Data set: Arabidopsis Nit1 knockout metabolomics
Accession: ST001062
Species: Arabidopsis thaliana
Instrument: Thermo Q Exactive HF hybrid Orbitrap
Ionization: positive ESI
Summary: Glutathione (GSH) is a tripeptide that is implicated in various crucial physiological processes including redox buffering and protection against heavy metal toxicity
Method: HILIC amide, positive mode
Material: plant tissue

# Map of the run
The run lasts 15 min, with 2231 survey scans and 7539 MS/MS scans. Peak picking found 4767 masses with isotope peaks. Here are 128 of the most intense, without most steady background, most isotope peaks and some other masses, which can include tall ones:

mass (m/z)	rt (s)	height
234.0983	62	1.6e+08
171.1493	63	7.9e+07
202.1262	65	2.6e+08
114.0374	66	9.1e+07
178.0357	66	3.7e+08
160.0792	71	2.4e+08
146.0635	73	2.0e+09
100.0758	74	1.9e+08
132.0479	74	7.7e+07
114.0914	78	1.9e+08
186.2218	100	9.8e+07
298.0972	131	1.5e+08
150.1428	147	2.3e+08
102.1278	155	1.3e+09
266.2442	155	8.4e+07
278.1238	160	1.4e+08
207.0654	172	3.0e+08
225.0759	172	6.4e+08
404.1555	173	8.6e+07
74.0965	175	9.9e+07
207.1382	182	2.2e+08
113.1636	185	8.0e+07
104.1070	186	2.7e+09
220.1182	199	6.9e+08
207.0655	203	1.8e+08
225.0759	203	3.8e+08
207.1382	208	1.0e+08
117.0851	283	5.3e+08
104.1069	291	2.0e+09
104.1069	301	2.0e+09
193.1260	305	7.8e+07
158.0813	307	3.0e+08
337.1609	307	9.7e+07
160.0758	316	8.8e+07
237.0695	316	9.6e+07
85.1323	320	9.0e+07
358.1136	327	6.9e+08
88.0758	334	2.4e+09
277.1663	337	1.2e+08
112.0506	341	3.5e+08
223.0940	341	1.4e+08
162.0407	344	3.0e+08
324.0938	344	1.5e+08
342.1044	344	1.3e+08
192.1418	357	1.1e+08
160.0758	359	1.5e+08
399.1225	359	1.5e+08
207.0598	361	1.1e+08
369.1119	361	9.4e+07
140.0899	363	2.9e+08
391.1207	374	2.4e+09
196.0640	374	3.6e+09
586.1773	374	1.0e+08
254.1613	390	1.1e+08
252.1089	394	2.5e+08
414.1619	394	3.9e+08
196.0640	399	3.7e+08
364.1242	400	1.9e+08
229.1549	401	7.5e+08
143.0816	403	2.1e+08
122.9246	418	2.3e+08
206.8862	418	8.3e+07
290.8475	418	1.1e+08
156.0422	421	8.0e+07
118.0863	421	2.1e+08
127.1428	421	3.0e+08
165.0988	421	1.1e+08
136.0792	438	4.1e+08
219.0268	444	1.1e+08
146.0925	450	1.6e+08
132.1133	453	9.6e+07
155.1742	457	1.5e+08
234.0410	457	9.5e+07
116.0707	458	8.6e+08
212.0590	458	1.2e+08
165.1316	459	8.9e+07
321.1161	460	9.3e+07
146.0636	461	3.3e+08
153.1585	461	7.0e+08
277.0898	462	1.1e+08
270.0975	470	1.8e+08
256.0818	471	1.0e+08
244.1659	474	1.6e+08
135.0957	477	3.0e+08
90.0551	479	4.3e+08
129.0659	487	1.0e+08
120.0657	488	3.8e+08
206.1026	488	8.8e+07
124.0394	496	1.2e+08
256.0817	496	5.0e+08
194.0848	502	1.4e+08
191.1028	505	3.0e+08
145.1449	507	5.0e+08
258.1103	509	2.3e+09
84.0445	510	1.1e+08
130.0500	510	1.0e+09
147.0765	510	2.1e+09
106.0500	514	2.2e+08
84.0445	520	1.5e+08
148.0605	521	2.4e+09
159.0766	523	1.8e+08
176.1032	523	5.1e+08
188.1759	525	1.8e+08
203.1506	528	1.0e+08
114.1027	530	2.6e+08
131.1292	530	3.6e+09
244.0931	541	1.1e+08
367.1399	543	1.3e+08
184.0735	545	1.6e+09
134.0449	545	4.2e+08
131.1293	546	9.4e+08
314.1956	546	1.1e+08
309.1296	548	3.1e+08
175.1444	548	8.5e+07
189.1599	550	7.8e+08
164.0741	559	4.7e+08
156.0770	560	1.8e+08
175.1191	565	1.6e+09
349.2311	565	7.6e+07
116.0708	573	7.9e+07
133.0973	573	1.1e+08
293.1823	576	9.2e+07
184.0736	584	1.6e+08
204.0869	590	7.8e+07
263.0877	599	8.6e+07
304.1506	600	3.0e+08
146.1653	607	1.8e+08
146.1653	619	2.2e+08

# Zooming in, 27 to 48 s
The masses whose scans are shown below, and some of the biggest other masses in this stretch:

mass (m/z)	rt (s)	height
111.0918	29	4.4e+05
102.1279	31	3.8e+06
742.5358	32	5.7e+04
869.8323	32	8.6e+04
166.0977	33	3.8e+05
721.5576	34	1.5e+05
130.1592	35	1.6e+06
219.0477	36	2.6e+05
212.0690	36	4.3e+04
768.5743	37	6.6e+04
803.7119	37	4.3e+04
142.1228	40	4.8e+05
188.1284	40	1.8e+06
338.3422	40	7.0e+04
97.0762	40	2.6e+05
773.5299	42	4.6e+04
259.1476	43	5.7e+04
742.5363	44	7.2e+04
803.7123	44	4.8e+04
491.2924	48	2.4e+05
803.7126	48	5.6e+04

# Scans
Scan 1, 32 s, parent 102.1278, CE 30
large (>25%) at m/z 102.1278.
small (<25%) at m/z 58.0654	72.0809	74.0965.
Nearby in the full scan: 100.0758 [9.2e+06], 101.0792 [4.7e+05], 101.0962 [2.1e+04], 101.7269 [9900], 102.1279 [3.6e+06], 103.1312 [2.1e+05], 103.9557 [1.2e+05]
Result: Assigned ions: 74.0965 C4H12N+, 58.0654 C3H8N+. Ion C6H16N+, likely [M+H]+ of C6H15N; structure open. Confidence 0.92.
Candidates for C6H15N [M+H]+, with the chance of each:
- Triethylamine, CCN(CC)CC 0.45
- none of these 0.55

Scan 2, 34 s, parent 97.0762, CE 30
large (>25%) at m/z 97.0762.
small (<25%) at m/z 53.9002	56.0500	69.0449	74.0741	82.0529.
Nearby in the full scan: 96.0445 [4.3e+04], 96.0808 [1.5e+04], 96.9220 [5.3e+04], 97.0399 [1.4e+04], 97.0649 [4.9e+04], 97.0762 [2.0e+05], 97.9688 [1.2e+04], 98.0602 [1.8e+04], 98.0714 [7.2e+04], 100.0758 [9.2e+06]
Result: Peaks explained: 69.0449 C3H5N2+, 56.0500 C3H6N+. Composition C5H9N2+; not identified further. Confidence 0.99.

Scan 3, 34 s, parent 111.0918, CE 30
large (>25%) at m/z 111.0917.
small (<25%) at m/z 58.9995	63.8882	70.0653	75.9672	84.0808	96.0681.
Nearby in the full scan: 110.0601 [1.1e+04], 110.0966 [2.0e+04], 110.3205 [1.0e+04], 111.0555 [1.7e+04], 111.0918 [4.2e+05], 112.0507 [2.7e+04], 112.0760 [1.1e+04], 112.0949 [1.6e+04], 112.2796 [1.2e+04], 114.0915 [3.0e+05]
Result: Composition C6H11N2+; not identified further. Confidence 1.00.

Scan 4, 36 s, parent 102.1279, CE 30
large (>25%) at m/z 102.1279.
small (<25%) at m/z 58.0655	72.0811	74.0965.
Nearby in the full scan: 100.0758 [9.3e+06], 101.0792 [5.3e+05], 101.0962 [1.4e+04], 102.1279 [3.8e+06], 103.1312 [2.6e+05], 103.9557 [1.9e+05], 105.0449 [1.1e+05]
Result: Peaks explained: 74.0965 C4H12N+, 72.0811 C4H10N+, 58.0655 C3H8N+. Ion C6H16N+, likely [M+H]+ of C6H15N; structure open. Confidence 0.92.
Candidates for C6H15N [M+H]+, with the chance of each:
- Triethylamine, CCN(CC)CC 0.45
- none of these 0.55

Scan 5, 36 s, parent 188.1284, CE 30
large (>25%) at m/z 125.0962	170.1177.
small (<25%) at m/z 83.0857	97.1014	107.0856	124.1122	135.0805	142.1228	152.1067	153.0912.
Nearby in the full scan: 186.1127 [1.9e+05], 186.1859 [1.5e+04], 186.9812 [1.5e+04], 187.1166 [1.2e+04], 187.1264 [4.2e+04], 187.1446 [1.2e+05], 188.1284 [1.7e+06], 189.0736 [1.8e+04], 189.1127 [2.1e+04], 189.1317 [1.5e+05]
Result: Assigned product ions: 170.1177 C9H16NO2+, 125.0962 C8H13O+, 107.0856 C8H11+, 97.1014 C7H13+. Ion C9H18NO3+, likely [M+H]+ of C9H17NO3; structure open. Confidence 0.98.
Candidates for C9H17NO3 [M+H]+, with the chance of each:
- 9-amino-9-oxononanoic acid, NC(=O)CCCCCCCC(=O)O 0.35
- 8-amino-7-oxononanoic acid, CC(N)C(=O)CCCCCC(=O)O 0.07
- 8-amino-2-methyl-8-oxooctanoic acid, CC(CCCCCC(N)=O)C(=O)O 0.05
- none of these 0.53

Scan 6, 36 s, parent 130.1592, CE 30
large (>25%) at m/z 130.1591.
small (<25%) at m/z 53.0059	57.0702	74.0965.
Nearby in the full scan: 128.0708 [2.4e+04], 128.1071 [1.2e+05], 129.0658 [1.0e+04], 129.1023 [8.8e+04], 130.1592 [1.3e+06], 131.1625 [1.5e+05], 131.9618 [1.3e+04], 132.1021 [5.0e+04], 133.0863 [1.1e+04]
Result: Assigned product ions: 74.0965 C4H12N+, 57.0702 C4H9+. Composition C8H20N+; not identified further. Confidence 1.00.

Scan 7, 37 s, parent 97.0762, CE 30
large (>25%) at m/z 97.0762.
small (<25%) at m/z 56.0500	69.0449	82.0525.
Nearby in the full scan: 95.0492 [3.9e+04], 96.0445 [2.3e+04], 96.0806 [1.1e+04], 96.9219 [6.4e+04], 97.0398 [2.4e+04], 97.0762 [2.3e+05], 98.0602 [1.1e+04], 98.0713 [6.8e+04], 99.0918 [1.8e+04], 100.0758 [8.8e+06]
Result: Fragment formulas: 69.0449 C3H5N2+, 56.0500 C3H6N+. Composition C5H9N2+; not identified further. Confidence 1.00.

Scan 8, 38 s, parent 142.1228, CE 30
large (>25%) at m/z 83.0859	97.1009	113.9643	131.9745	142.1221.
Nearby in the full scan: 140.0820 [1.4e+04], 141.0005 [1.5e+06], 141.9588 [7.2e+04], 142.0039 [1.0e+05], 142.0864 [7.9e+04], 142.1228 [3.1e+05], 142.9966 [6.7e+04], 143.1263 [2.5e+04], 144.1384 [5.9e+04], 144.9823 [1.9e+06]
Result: Assigned product ions: 97.1009 C7H13+, 83.0859 C6H11+. Composition C8H16NO+; not identified further. Confidence 0.99.

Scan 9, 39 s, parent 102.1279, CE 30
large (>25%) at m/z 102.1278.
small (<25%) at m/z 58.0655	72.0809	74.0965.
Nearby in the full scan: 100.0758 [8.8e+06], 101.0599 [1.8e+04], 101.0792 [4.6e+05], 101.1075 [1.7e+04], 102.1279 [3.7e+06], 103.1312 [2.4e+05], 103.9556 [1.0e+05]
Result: Assigned ions: 74.0965 C4H12N+, 72.0809 C4H10N+, 58.0655 C3H8N+. Ion C6H16N+, likely [M+H]+ of C6H15N; structure open. Confidence 0.92.
Candidates for C6H15N [M+H]+, with the chance of each:
- Triethylamine, CCN(CC)CC 0.45
- none of these 0.55

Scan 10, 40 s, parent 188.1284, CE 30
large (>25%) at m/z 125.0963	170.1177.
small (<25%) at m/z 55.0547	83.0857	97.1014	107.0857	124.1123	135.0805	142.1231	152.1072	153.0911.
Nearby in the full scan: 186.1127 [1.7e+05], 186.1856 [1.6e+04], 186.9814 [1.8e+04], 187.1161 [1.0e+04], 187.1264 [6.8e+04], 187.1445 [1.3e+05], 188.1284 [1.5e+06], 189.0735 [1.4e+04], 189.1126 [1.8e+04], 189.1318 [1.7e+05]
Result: Ion C9H18NO3+, likely [M+H]+ of C9H17NO3; structure open. Confidence 0.98.
Candidates for C9H17NO3 [M+H]+, with the chance of each:
- 9-amino-9-oxononanoic acid, NC(=O)CCCCCCCC(=O)O 0.35
- 8-amino-7-oxononanoic acid, CC(N)C(=O)CCCCCC(=O)O 0.07
- 8-amino-2-methyl-8-oxooctanoic acid, CC(CCCCCC(N)=O)C(=O)O 0.05
- none of these 0.53

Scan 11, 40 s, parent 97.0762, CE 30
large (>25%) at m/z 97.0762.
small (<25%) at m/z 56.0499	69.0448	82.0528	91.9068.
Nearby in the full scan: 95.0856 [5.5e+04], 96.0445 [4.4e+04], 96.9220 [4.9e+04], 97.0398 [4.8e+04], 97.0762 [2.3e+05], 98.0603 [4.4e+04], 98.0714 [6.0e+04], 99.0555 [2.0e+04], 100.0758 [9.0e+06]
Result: Composition C5H9N2+; not identified further. Confidence 1.00.
Candidates, with the chance of each:
- 2-ethyl-1H-imidazole, CCc1ncc[nH]1 as [M+H]+ 0.25
- 1,3-dimethylimidazolium, Cn1cc[n+](C)c1 as [M]+ 0.06
- none of these 0.69

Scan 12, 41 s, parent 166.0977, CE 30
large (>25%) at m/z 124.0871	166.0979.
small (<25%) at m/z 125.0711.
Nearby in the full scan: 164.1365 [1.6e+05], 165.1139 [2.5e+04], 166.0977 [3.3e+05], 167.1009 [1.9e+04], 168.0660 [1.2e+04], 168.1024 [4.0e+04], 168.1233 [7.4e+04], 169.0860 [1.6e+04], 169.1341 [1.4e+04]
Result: Fragments: 125.0711 C6H9N2O+, 124.0871 C6H10N3+. Ion C8H12N3O+, likely [M+H]+ of C8H11N3O; structure open. Confidence 0.90.

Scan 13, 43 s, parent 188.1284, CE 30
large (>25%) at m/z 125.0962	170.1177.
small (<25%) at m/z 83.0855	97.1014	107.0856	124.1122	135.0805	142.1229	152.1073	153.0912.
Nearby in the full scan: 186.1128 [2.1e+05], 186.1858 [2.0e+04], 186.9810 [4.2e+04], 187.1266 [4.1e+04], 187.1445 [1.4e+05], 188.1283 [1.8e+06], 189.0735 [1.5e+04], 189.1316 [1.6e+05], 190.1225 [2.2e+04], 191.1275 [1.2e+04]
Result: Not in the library, but it fragments like Azelaic acid (O=C(O)CCCCCCCC(=O)O) offset by -0.9840 = +HN -O. 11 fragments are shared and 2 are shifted. Likely C9H17NO3, observed as [M+H]+. Reads as O replaced by NH (such as acid to amide). Treat the relationship as a lead only.

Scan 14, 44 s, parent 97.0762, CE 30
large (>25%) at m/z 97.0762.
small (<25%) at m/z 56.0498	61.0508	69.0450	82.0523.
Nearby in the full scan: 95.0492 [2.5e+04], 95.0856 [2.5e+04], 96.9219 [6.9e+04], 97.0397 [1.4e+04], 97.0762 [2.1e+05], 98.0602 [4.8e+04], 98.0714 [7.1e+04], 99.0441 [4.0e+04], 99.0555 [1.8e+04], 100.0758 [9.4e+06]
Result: Composition C5H9N2+; not identified further. Confidence 1.00.

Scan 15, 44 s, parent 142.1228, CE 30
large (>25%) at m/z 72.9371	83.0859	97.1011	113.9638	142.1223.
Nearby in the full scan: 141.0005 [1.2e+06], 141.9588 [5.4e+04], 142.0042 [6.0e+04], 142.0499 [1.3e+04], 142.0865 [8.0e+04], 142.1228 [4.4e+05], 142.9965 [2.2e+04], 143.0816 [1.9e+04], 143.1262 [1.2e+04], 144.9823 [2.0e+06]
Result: Composition C8H16NO+; not identified further. Confidence 0.99.

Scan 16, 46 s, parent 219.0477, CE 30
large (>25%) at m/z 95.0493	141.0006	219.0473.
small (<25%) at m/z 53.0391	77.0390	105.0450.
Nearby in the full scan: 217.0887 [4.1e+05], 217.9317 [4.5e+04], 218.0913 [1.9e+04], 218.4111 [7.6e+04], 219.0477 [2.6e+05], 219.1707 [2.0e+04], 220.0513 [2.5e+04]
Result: Peaks explained: 141.0006 C6H5O2S+, 95.0493 C6H7O+. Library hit: Diphenylsulfone; C12H10O2S; [M+H]+; c1ccccc1S(=O)(=O)c1ccccc1.

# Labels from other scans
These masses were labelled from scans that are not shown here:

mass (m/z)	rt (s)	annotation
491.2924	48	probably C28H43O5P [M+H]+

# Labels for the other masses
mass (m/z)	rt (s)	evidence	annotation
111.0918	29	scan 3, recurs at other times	C6H11N2+ (perhaps background, or a peak's tail)
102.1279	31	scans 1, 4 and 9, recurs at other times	probably C6H15N [M+H]+ (perhaps background, or a peak's tail)
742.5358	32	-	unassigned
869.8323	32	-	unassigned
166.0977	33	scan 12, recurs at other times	probably C8H11N3O [M+H]+ (perhaps background, or a peak's tail)
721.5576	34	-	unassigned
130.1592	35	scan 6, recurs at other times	C8H20N+ (perhaps background, or a peak's tail)
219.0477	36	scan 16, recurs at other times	putatively Diphenylsulfone, C12H10O2S [M+H]+, usually a lab contaminant (perhaps background, or a peak's tail)
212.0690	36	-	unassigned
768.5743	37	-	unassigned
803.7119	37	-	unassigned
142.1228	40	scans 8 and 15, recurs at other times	C8H16NO+ (perhaps background, or a peak's tail)
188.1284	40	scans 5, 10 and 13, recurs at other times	probably C9H17NO3 [M+H]+ (perhaps background, or a peak's tail)
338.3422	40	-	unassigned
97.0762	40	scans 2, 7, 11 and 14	C5H9N2+
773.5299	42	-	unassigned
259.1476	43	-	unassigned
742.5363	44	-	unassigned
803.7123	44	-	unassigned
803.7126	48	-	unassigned